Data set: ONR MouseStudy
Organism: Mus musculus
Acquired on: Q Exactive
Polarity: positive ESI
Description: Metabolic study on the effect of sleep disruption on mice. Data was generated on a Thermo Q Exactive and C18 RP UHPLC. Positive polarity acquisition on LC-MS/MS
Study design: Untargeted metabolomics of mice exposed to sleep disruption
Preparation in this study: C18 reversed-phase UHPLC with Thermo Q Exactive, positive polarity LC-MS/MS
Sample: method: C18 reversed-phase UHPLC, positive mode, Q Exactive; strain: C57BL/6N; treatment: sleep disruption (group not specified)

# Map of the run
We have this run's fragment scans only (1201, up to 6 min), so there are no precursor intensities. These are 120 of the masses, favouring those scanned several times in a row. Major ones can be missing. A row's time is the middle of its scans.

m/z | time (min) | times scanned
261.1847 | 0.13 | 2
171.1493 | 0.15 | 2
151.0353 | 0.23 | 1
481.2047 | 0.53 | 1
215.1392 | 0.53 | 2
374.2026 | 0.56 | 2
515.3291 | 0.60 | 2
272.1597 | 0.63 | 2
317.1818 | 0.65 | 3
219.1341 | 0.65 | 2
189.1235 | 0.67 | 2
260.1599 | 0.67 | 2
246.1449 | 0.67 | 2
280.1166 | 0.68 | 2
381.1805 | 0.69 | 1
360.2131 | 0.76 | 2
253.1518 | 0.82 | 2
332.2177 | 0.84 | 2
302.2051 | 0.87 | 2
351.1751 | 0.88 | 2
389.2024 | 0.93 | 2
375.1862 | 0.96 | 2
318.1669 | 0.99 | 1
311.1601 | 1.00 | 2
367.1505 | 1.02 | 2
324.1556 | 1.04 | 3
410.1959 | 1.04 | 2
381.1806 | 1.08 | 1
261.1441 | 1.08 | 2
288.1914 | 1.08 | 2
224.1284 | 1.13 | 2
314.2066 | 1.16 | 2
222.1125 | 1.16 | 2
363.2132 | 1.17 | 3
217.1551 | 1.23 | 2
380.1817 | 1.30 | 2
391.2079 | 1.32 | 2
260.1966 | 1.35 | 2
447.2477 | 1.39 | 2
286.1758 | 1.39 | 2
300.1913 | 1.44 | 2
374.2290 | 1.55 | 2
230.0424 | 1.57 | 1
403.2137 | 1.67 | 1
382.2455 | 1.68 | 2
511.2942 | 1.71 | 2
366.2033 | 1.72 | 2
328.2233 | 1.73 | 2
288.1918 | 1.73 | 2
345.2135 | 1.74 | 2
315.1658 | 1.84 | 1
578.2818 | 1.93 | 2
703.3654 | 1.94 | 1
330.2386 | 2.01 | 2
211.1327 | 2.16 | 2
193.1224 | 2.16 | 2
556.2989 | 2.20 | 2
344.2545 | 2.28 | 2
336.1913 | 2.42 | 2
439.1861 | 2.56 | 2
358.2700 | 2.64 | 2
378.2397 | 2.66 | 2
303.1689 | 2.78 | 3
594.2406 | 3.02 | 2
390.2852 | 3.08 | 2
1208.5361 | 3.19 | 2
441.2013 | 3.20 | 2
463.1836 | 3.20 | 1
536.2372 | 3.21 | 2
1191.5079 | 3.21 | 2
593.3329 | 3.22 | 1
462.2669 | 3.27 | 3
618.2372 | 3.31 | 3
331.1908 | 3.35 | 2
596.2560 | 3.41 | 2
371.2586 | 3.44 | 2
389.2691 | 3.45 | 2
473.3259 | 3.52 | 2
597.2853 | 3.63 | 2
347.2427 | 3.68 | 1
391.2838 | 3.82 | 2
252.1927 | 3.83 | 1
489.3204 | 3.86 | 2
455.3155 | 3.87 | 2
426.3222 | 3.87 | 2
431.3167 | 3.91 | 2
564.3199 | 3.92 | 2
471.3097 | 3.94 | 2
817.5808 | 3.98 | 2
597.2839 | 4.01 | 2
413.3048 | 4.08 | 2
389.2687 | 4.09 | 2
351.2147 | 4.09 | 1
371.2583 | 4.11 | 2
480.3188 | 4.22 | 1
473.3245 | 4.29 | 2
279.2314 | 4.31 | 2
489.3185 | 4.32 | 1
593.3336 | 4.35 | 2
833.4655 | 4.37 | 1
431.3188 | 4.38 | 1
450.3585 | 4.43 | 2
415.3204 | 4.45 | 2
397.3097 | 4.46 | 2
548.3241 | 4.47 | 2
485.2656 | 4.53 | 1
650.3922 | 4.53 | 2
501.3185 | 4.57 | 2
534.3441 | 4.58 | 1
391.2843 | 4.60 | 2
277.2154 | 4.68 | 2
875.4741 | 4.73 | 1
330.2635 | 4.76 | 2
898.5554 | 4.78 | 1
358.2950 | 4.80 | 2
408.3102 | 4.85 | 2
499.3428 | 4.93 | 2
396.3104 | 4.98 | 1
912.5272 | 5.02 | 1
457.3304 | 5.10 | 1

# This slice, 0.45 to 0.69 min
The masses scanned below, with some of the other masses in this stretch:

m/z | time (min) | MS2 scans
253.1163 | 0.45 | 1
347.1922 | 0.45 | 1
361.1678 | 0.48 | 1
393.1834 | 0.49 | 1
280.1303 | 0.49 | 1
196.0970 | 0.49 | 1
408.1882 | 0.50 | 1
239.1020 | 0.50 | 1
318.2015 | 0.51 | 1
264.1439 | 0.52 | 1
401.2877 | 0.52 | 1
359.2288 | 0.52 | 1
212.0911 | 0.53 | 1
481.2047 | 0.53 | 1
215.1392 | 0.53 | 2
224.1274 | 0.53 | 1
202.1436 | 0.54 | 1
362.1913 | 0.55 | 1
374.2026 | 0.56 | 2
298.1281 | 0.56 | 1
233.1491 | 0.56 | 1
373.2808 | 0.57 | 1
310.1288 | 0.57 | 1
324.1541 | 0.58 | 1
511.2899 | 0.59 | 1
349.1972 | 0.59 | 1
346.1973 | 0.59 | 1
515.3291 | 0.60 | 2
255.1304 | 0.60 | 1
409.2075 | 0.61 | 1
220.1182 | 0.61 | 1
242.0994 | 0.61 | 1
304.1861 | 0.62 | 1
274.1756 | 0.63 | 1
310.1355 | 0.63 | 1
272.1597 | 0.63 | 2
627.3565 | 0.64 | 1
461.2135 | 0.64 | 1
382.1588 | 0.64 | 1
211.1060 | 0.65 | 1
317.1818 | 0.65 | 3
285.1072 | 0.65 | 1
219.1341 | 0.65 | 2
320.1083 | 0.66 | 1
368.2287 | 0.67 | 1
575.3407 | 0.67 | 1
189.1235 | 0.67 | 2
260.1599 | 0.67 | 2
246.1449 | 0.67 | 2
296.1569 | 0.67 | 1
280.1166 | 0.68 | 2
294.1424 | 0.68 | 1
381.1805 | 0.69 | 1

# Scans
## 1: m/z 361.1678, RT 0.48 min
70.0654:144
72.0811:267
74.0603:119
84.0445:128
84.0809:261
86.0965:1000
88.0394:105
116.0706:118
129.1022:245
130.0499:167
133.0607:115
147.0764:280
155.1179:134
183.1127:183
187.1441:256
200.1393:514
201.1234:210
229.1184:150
Low-mass fragments fit 147.0764 C5H11N2O3+, 130.0499 C5H8NO3+, 116.0706 C5H10NO2+, 88.0394 C3H6NO2+, 86.0965 C5H12N+, 84.0809 C5H10N+, 84.0445 C4H6NO+, 74.0603 C3H8NO+, 72.0811 C4H10N+, 70.0654 C4H8N+. Often a marker: 86.0965 (leucine or isoleucine immonium), 84.0809 (lysine or pipecolate immonium); isomers are possible. No confident formula. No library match.

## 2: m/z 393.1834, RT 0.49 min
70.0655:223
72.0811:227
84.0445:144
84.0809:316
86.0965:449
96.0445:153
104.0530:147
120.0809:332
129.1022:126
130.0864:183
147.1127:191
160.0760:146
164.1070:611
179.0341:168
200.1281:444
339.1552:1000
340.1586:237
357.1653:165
C16H29N2O9+; most likely C16H28N2O9 as [M+H]+. No structure assigned.
Assigned peaks:
  357.1653 C16H25N2O7+ (loss of 2 H2O)
  339.1552 C16H23N2O6+ (loss of 3 H2O)
  200.1281 C10H18NO3+
  179.0341 C9H7O4+
  164.1070 C10H14NO+
  160.0760 C10H10NO+
  147.1127 C6H15N2O2+
  130.0864 C6H12NO2+
  129.1022 C6H13N2O+
  120.0809 C8H10N+
  96.0445 C5H6NO+
  86.0965 C5H12N+
  84.0809 C5H10N+
  84.0445 C4H6NO+
  72.0811 C4H10N+
  70.0655 C4H8N+

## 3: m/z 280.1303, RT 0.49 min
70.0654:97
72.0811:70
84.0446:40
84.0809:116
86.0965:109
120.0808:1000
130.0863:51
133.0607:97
[M+H]+ of C13H17N3O4; a weak lead is Phe-Asn, NC(=O)CC(NC(=O)C(N)Cc1ccccc1)C(=O)O or something close to it. Likely class: Carboxylic acids and derivatives.
Assigned peaks:
  133.0607 C4H9N2O3+
  130.0863 C6H12NO2+
  120.0808 C8H10N+
  86.0965 C5H12N+
  84.0809 C5H10N+
  84.0446 C4H6NO+
  72.0811 C4H10N+
  70.0654 C4H8N+

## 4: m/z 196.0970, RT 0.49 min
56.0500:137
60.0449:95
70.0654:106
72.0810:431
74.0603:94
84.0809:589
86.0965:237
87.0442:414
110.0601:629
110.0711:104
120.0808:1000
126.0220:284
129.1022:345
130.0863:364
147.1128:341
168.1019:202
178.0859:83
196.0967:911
C10H14NO3+; most likely C10H13NO3 as [M+H]+. No structure assigned. A better scan would help confirm this.
Assigned peaks:
  196.0967 precursor
  178.0859 C10H12NO2+ (loss of H2O)
  168.1019 C9H14NO2+ (loss of CO)
  130.0863 C6H12NO2+ (loss of C4H2O)
  120.0808 C8H10N+ (loss of C2H4O3)
  110.0601 C6H8NO+ (loss of C4H6O2)
  87.0442 C4H7O2+
  84.0809 C5H10N+
  74.0603 C3H8NO+
  72.0810 C4H10N+
  70.0654 C4H8N+
  60.0449 C2H6NO+
  56.0500 C3H6N+

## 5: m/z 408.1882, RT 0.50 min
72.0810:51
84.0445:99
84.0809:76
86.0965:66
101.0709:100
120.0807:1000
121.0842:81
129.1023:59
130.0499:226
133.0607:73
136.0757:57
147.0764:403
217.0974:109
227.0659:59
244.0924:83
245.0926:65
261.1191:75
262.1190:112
[M+H]+ of C18H25N5O6; probably Phe-Asn-Gln, NC(=O)CCC(NC(=O)C(CC(N)=O)NC(=O)C(N)Cc1ccccc1)C(=O)O or a near isomer. Likely class: Polypeptides.
Assigned peaks:
  262.1190 C13H16N3O3+
  261.1191 C9H17N4O5+
  245.0926 C13H13N2O3+
  244.0924 C9H14N3O5+
  227.0659 C9H11N2O5+
  217.0974 C12H13N2O2+
  147.0764 C5H11N2O3+
  136.0757 C8H10NO+
  133.0607 C4H9N2O3+
  130.0499 C5H8NO3+
  129.1023 C6H13N2O+
  120.0807 C8H10N+
  101.0709 C4H9N2O+
  86.0965 C5H12N+
  84.0809 C5H10N+
  84.0445 C4H6NO+
  72.0810 C4H10N+

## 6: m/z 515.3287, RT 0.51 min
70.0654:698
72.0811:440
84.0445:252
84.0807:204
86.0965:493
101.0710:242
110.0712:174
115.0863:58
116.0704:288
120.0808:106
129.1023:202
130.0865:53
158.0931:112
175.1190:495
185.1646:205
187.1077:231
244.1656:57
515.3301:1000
C22H43N8O6+; most likely C22H42N8O6 as [M+H]+. No structure assigned. Likely class: Polypeptides.
Assigned peaks:
  515.3301 precursor
  244.1656 C11H22N3O3+
  187.1077 C8H15N2O3+
  185.1646 C10H21N2O+
  175.1190 C6H15N4O2+
  158.0931 C6H12N3O2+
  130.0865 C6H12NO2+
  129.1023 C6H13N2O+
  120.0808 C8H10N+
  116.0704 C5H10NO2+
  115.0863 C5H11N2O+
  110.0712 C5H8N3+
  101.0710 C4H9N2O+
  86.0965 C5H12N+
  84.0807 C5H10N+
  84.0445 C4H6NO+
  72.0811 C4H10N+
  70.0654 C4H8N+

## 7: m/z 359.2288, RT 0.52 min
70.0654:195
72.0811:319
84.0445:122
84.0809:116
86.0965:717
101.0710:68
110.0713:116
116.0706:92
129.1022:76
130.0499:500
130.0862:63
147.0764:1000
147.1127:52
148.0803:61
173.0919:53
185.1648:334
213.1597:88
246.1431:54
C16H31N4O5+; most likely C16H30N4O5 as [M+H]+. No structure assigned. Likely class: Polypeptides.
Chance of each structure for C16H30N4O5 [M+H]+:
  0.21 Val-Leu-Gln, CC(C)CC(NC(=O)C(N)C(C)C)C(=O)NC(CCC(N)=O)C(=O)O
  0.12 Val-Ile-Gln, CCC(C)C(NC(=O)C(N)C(C)C)C(=O)NC(CCC(N)=O)C(=O)O
  0.67 not listed
Assigned peaks:
  213.1597 C11H21N2O2+
  185.1648 C10H21N2O+
  173.0919 C7H13N2O3+
  147.1127 C6H15N2O2+
  147.0764 C5H11N2O3+
  130.0862 C6H12NO2+
  130.0499 C5H8NO3+
  129.1022 C6H13N2O+
  116.0706 C5H10NO2+
  110.0713 C5H8N3+
  101.0710 C4H9N2O+
  86.0965 C5H12N+
  84.0809 C5H10N+
  84.0445 C4H6NO+
  72.0811 C4H10N+
  70.0654 C4H8N+

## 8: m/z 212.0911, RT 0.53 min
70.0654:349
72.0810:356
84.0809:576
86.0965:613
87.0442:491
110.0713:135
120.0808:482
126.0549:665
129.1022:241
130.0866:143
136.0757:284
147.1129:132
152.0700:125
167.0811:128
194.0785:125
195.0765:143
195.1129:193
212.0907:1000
C10H14NO4+; most likely C10H13NO4 as [M+H]+. No structure assigned.
Assigned peaks:
  212.0907 precursor
  152.0700 C8H10NO2+ (loss of C2H4O2)
  136.0757 C8H10NO+ (loss of C2H4O3)
  130.0866 C6H12NO2+ (loss of C4H2O2)
  126.0549 C6H8NO2+ (loss of C4H6O2)
  120.0808 C8H10N+ (loss of C2H4O4)
  87.0442 C4H7O2+
  84.0809 C5H10N+
  72.0810 C4H10N+
  70.0654 C4H8N+

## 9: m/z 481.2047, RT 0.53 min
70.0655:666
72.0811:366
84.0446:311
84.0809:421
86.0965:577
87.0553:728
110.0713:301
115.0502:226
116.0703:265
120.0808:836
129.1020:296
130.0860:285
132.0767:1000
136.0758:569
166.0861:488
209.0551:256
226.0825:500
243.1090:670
Low-mass fragments fit 136.0758 C8H10NO+, 120.0808 C8H10N+, 116.0703 C5H10NO2+, 115.0502 C4H7N2O2+, 87.0553 C3H7N2O+, 86.0965 C5H12N+, 84.0809 C5H10N+, 84.0446 C4H6NO+, 72.0811 C4H10N+, 70.0655 C4H8N+. Often a marker: 136.0758 (tyrosine immonium), 120.0808 (phenylalanine immonium), 84.0809 (lysine or pipecolate immonium); isomers are possible. No confident formula. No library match.

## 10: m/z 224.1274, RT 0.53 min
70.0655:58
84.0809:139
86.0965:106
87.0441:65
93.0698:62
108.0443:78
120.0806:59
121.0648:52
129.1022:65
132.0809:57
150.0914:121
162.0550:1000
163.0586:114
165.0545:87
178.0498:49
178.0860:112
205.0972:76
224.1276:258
Tentative composition C12H18NO3+.
Assigned peaks:
  224.1276 precursor
  178.0860 C10H12NO2+ (loss of C2H6O)
  165.0545 C9H9O3+ (loss of C3H9N)
  162.0550 C9H8NO2+
  150.0914 C9H12NO+ (loss of C3H6O2)
  132.0809 C9H10N+ (loss of C3H8O3)
  121.0648 C8H9O+
  120.0806 C8H10N+
  108.0443 C6H6NO+
  93.0698 C7H9+
  87.0441 C4H7O2+
  86.0965 C5H12N+
  84.0809 C5H10N+
  70.0655 C4H8N+

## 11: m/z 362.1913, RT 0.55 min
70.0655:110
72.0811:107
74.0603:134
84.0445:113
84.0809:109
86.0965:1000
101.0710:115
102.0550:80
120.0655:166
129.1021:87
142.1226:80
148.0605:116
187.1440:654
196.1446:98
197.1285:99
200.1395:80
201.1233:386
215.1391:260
C15H28N3O7+; most likely C15H27N3O7 as [M+H]+. No structure assigned. Likely class: Polypeptides.
Chance of each structure for C15H27N3O7 [M+H]+:
  0.12 Leu-Thr-Glu, CC(C)CC(N)C(=O)NC(C(=O)NC(CCC(=O)O)C(=O)O)C(C)O
  0.09 Ile-Thr-Glu, CCC(C)C(N)C(=O)NC(C(=O)NC(CCC(=O)O)C(=O)O)C(C)O
  0.79 not listed
Assigned peaks:
  215.1391 C10H19N2O3+
  201.1233 C9H17N2O3+
  200.1395 C9H18N3O2+
  197.1285 C10H17N2O2+
  196.1446 C10H18N3O+
  187.1440 C9H19N2O2+
  148.0605 C5H10NO4+
  142.1226 C8H16NO+
  129.1021 C6H13N2O+
  120.0655 C4H10NO3+
  102.0550 C4H8NO2+
  101.0710 C4H9N2O+
  86.0965 C5H12N+
  84.0809 C5H10N+
  84.0445 C4H6NO+
  74.0603 C3H8NO+
  72.0811 C4H10N+
  70.0655 C4H8N+

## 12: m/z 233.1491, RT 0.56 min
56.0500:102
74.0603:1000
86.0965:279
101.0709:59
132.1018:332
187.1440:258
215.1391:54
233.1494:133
C10H21N2O4+; most likely C10H20N2O4 as [M+H]+. No structure assigned. Likely class: Carboxylic acids and derivatives.
Assigned peaks:
  233.1494 precursor
  215.1391 C10H19N2O3+ (loss of H2O)
  187.1440 C9H19N2O2+ (loss of CH2O2)
  132.1018 C6H14NO2+
  101.0709 C4H9N2O+
  86.0965 C5H12N+
  74.0603 C3H8NO+
  56.0500 C3H6N+

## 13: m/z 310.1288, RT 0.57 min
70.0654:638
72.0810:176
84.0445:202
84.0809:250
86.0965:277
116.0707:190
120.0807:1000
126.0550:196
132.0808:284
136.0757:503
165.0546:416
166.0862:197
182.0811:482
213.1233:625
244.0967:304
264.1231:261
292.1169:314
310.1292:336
Tentative composition C15H20NO6+.
Assigned peaks:
  310.1292 precursor
  292.1169 C15H18NO5+ (loss of H2O)
  264.1231 C14H18NO4+ (loss of CH2O2)
  244.0967 C14H14NO3+
  182.0811 C9H12NO3+
  166.0862 C9H12NO2+
  165.0546 C9H9O3+
  136.0757 C8H10NO+
  132.0808 C9H10N+
  126.0550 C6H8NO2+
  120.0807 C8H10N+
  116.0707 C5H10NO2+
  86.0965 C5H12N+
  84.0809 C5H10N+
  84.0445 C4H6NO+
  72.0810 C4H10N+
  70.0654 C4H8N+

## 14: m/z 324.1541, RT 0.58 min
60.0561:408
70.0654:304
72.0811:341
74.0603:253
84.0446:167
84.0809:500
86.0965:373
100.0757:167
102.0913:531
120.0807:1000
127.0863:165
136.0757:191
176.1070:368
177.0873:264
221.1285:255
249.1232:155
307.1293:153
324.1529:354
[M+H]+ of C15H21N3O5; a weak lead is Phe-Ala-Ser, CC(NC(=O)C(N)Cc1ccccc1)C(=O)NC(CO)C(=O)O or something close to it.
Assigned peaks:
  324.1529 precursor
  307.1293 C15H19N2O5+ (loss of NH3)
  249.1232 C13H17N2O3+ (loss of C2H5NO2)
  221.1285 C12H17N2O2+
  177.0873 C6H13N2O4+
  176.1070 C11H14NO+
  136.0757 C8H10NO+
  127.0863 C6H11N2O+
  120.0807 C8H10N+
  102.0913 C5H12NO+
  100.0757 C5H10NO+
  86.0965 C5H12N+
  84.0809 C5H10N+
  84.0446 C4H6NO+
  74.0603 C3H8NO+
  72.0811 C4H10N+
  70.0654 C4H8N+

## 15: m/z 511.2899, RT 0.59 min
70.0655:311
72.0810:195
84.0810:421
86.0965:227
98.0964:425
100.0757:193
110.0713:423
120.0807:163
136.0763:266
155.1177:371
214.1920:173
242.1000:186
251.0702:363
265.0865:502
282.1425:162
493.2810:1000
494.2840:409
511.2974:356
C28H39N4O5+; most likely C28H38N4O5 as [M+H]+. No structure assigned. A better scan would help confirm this.
Assigned peaks:
  511.2974 precursor
  493.2810 C28H37N4O4+ (loss of H2O)
  265.0865 C17H13O3+
  251.0702 C16H11O3+
  242.1000 C9H14N4O4+•
  214.1920 C11H24N3O+
  155.1177 C8H15N2O+
  136.0763 C8H10NO+
  120.0807 C8H10N+
  110.0713 C5H8N3+
  100.0757 C5H10NO+
  98.0964 C6H12N+
  86.0965 C5H12N+
  84.0810 C5H10N+
  72.0810 C4H10N+
  70.0655 C4H8N+

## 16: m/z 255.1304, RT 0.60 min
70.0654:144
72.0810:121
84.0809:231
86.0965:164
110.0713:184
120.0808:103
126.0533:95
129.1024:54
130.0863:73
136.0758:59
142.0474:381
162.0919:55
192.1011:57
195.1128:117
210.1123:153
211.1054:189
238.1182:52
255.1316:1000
Appears at about the same time as scan 12, and the two masses fit one molecule, C10H20N2O4, as [M+H]+ there and [M+Na]+ here. The ion is then C10H20N2NaO4+.
Chance of each structure for C10H20N2O4 [M+Na]+:
  0.19 Thr-Ile, CCC(C)C(NC(=O)C(N)C(C)O)C(=O)O
  0.10 Threonylleucine, CC(C)CC(NC(=O)C(N)C(C)O)C(=O)O
  0.04 Ile-Thr, CCC(C)C(N)C(=O)NC(C(=O)O)C(C)O
  0.67 not listed
Assigned peaks:
  255.1316 precursor
  211.1054 C8H16N2NaO3+ (loss of C2H4O)
  195.1128 C10H15N2O2+
  162.0919 C10H12NO+
  142.0474 C4H9NNaO3+
  136.0758 C8H10NO+
  130.0863 C6H12NO2+
  129.1024 C6H13N2O+
  126.0533 C4H9NNaO2+
  120.0808 C8H10N+
  86.0965 C5H12N+
  84.0809 C5H10N+
  72.0810 C4H10N+
  70.0654 C4H8N+

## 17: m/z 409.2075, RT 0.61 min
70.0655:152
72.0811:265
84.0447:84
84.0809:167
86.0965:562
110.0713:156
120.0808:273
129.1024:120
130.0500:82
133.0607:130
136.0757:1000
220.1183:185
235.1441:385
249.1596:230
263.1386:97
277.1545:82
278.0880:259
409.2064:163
[M+H]+ of C19H28N4O6; a weak lead is Leu-Tyr-Asn, CC(C)CC(N)C(=O)NC(Cc1ccc(O)cc1)C(=O)NC(CC(N)=O)C(=O)O or something close to it.
Assigned peaks:
  409.2064 precursor
  277.1545 C15H21N2O3+
  263.1386 C14H19N2O3+
  249.1596 C14H21N2O2+
  235.1441 C13H19N2O2+
  220.1183 C9H18NO5+
  136.0757 C8H10NO+
  133.0607 C4H9N2O3+
  130.0500 C5H8NO3+
  129.1024 C6H13N2O+
  120.0808 C8H10N+
  110.0713 C5H8N3+
  86.0965 C5H12N+
  84.0809 C5H10N+
  84.0447 C4H6NO+
  72.0811 C4H10N+
  70.0655 C4H8N+

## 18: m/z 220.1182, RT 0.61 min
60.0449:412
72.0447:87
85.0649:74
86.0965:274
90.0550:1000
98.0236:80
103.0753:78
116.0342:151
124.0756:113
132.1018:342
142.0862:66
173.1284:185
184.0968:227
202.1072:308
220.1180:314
[M+H]+ of C9H17NO5. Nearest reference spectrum pantothenic acid, CC(C)(CO)C(O)C(=O)NCCC(=O)O; the fit is partial, so an isomer is as likely. Class: Organooxygen compounds.
Assigned peaks:
  220.1180 precursor
  202.1072 C9H16NO4+ (loss of H2O)
  184.0968 C9H14NO3+ (loss of 2 H2O)
  142.0862 C7H12NO2+ (loss of C2H6O3)
  124.0756 C7H10NO+
  116.0342 C4H6NO3+
  103.0753 C5H11O2+
  98.0236 C4H4NO2+
  90.0550 C3H8NO2+
  86.0965 C5H12N+
  85.0649 C5H9O+
  72.0447 C3H6NO+

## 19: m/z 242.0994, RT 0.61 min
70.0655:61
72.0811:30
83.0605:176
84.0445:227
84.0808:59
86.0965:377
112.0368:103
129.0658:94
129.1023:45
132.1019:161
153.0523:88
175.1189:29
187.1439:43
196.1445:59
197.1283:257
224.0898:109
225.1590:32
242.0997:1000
Appears at about the same time as scan 18, and together they fit one molecule, C9H17NO5, as [M+H]+ there and [M+Na]+ here. [M+Na]+ of C9H17NO5, probably pantothenic acid, CC(C)(CO)C(O)C(=O)NCCC(=O)O.
Chance of each structure for C9H17NO5 [M+Na]+:
  0.74 pantothenic acid, CC(C)(CO)C(O)C(=O)NCCC(=O)O
  0.26 not listed
Assigned peaks:
  242.0997 precursor
  224.0898 C9H15NNaO4+ (loss of H2O)
  153.0523 C6H10NaO3+ (loss of C3H7NO2)
  132.1019 C6H14NO2+
  112.0368 C3H7NNaO2+
  86.0965 C5H12N+
  84.0808 C5H10N+
  84.0445 C4H6NO+
  72.0811 C4H10N+
  70.0655 C4H8N+

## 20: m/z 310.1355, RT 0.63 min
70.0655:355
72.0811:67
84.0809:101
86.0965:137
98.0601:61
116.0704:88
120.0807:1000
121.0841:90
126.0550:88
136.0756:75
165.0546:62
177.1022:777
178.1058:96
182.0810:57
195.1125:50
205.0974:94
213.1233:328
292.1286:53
Low-mass fragments fit 120.0807 C8H10N+, 116.0704 C5H10NO2+, 86.0965 C5H12N+, 84.0809 C5H10N+, 72.0811 C4H10N+, 70.0655 C4H8N+. Often a marker: 120.0807 (phenylalanine immonium), 70.0655 (proline immonium); isomers are possible. No confident formula. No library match.

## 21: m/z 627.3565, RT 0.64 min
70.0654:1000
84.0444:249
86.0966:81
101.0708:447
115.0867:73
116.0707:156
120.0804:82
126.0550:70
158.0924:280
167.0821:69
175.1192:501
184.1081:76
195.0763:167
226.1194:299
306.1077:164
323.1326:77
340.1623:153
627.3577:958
C26H47N10O8+; most likely C26H46N10O8 as [M+H]+. No structure assigned. Likely class: Polypeptides.
Assigned peaks:
  627.3577 precursor
  306.1077 C14H16N3O5+
  226.1194 C10H16N3O3+
  195.0763 C9H11N2O3+
  184.1081 C8H14N3O2+
  175.1192 C6H15N4O2+
  167.0821 C8H11N2O2+
  158.0924 C6H12N3O2+
  126.0550 C6H8NO2+
  120.0804 C8H10N+
  116.0707 C5H10NO2+
  115.0867 C5H11N2O+
  101.0708 C4H9N2O+
  86.0966 C5H12N+
  84.0444 C4H6NO+
  70.0654 C4H8N+

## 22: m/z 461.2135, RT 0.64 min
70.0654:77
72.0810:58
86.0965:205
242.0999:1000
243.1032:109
Comes out with scan 18, and the two masses fit one molecule, C9H17NO5, as [M+H]+ there and [2M+Na]+ here. That would make the ion C18H34N2NaO10+.
Assigned peaks:
  242.0999 C9H17NNaO5+
  86.0965 C5H12N+
  72.0810 C4H10N+
  70.0654 C4H8N+

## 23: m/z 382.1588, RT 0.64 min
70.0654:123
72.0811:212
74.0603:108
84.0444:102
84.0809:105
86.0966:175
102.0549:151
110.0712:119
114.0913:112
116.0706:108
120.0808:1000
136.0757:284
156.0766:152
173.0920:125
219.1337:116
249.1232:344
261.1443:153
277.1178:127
C17H24N3O7+; most likely C17H23N3O7 as [M+H]+. No structure assigned.
Chance of each structure for C17H23N3O7 [M+H]+:
  0.24 Phe-Glu-Ser, NC(Cc1ccccc1)C(=O)NC(CCC(=O)O)C(=O)NC(CO)C(=O)O
  0.10 Glu-Phe-Ser, NC(CCC(=O)O)C(=O)NC(Cc1ccccc1)C(=O)NC(CO)C(=O)O
  0.66 not listed
Assigned peaks:
  277.1178 C14H17N2O4+
  261.1443 C11H21N2O5+
  249.1232 C13H17N2O3+
  219.1337 C9H19N2O4+
  173.0920 C7H13N2O3+
  156.0766 C6H10N3O2+
  136.0757 C8H10NO+
  120.0808 C8H10N+
  116.0706 C5H10NO2+
  114.0913 C6H12NO+
  110.0712 C5H8N3+
  102.0549 C4H8NO2+
  86.0966 C5H12N+
  84.0809 C5H10N+
  84.0444 C4H6NO+
  74.0603 C3H8NO+
  72.0811 C4H10N+
  70.0654 C4H8N+

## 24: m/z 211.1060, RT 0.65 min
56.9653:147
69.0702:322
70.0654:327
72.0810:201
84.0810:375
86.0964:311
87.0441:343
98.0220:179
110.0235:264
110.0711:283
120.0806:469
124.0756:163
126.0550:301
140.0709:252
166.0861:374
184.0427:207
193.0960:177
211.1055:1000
Tentative composition C8H16N2NaO3+. This spectrum alone may not be enough to confirm it.
Assigned peaks:
  211.1055 precursor
  140.0709 C7H10NO2+
  126.0550 C6H8NO2+
  124.0756 C7H10NO+
  120.0806 C8H10N+
  110.0235 C5H4NO2+
  98.0220 C2H5NNaO2+
  87.0441 C4H7O2+
  86.0964 C5H12N+
  84.0810 C5H10N+
  72.0810 C4H10N+
  70.0654 C4H8N+
  69.0702 C5H9+

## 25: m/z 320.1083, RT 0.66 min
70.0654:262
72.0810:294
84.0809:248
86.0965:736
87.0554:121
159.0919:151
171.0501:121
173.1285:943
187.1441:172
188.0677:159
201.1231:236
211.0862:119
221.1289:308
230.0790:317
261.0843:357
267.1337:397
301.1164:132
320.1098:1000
C14H19NNaO6+; most likely C14H19NO6 as [M+Na]+. No structure assigned.

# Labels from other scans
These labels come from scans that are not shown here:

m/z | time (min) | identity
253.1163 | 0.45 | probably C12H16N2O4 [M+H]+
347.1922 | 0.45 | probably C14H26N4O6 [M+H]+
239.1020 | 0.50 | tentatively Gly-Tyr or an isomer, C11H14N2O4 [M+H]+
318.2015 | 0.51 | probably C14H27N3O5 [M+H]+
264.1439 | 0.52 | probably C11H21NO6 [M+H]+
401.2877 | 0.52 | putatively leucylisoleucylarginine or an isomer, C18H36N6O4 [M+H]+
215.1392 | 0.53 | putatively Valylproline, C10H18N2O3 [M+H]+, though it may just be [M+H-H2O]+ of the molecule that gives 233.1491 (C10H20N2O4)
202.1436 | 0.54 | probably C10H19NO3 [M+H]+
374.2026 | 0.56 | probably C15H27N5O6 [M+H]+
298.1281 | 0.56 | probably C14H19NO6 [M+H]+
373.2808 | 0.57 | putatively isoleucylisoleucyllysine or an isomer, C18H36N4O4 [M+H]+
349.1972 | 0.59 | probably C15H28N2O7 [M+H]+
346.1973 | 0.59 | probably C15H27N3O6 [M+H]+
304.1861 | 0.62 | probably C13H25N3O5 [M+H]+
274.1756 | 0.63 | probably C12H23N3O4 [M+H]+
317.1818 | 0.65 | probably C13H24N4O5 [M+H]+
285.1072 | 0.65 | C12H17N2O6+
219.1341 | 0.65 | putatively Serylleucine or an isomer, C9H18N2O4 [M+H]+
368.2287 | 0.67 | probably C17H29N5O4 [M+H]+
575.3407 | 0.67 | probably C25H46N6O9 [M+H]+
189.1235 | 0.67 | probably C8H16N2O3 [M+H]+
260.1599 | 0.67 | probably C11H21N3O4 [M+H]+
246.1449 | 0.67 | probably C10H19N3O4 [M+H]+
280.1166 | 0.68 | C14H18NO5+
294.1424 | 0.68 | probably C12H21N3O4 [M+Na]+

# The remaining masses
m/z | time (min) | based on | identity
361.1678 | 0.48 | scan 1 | unknown
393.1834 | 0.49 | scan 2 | probably C16H28N2O9 [M+H]+
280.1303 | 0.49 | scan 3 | tentatively Phe-Asn or an isomer, C13H17N3O4 [M+H]+
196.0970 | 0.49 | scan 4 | probably C10H13NO3 [M+H]+
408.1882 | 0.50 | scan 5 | likely Phe-Asn-Gln or an isomer, C18H25N5O6 [M+H]+
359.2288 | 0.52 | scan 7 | probably C16H30N4O5 [M+H]+
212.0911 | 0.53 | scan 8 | probably C10H13NO4 [M+H]+
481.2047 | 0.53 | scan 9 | unknown
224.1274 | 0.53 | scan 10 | tentatively C12H18NO3+
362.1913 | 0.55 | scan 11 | probably C15H27N3O7 [M+H]+
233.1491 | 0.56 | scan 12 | probably C10H20N2O4 [M+H]+
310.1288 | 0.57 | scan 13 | tentatively C15H20NO6+
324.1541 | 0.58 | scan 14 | tentatively Phe-Ala-Ser or an isomer, C15H21N3O5 [M+H]+
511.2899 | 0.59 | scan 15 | probably C28H38N4O5 [M+H]+
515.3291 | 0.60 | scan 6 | probably C22H42N8O6 [M+H]+
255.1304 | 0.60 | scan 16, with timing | probably [M+Na]+ of the molecule that gives 233.1491 (C10H20N2O4)
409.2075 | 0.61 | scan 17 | tentatively Leu-Tyr-Asn or an isomer, C19H28N4O6 [M+H]+
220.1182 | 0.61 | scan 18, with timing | probably [M+H]+ of the molecule that gives 242.0994 (likely pantothenic acid)
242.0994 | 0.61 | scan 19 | likely pantothenic acid, C9H17NO5 [M+Na]+
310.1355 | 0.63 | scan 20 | unknown
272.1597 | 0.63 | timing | probably [M+H]+ of the molecule that gives 294.1424 (C12H21N3O4)
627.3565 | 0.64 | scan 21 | probably C26H46N10O8 [M+H]+
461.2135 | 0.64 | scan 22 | C18H34N2NaO10+
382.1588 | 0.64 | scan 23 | probably C17H23N3O7 [M+H]+
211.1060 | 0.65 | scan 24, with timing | probably [M+Na]+ of the molecule that gives 189.1235 (C8H16N2O3)
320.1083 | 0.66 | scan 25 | probably C14H19NO6 [M+Na]+
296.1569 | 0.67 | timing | probably [M+Na]+ of the molecule that gives 274.1756 (C12H23N3O4)
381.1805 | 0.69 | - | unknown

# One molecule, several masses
- At 0.56 min, 2 masses probably come from one molecule, C10H20N2O4: 233.1491 [M+H]+ and 255.1304 [M+Na]+.
- At 0.61 min, 2 masses probably come from one molecule, likely pantothenic acid (C9H17NO5): 242.0994 [M+Na]+ and 220.1182 [M+H]+.
- At 0.63 min, 2 masses probably come from one molecule, C12H23N3O4: 274.1756 [M+H]+ and 296.1569 [M+Na]+.
- At 0.67 min, 2 masses probably come from one molecule, C8H16N2O3: 189.1235 [M+H]+ and 211.1060 [M+Na]+.
- At 0.68 min, 2 masses probably come from one molecule, C12H21N3O4: 294.1424 [M+Na]+ and 272.1597 [M+H]+.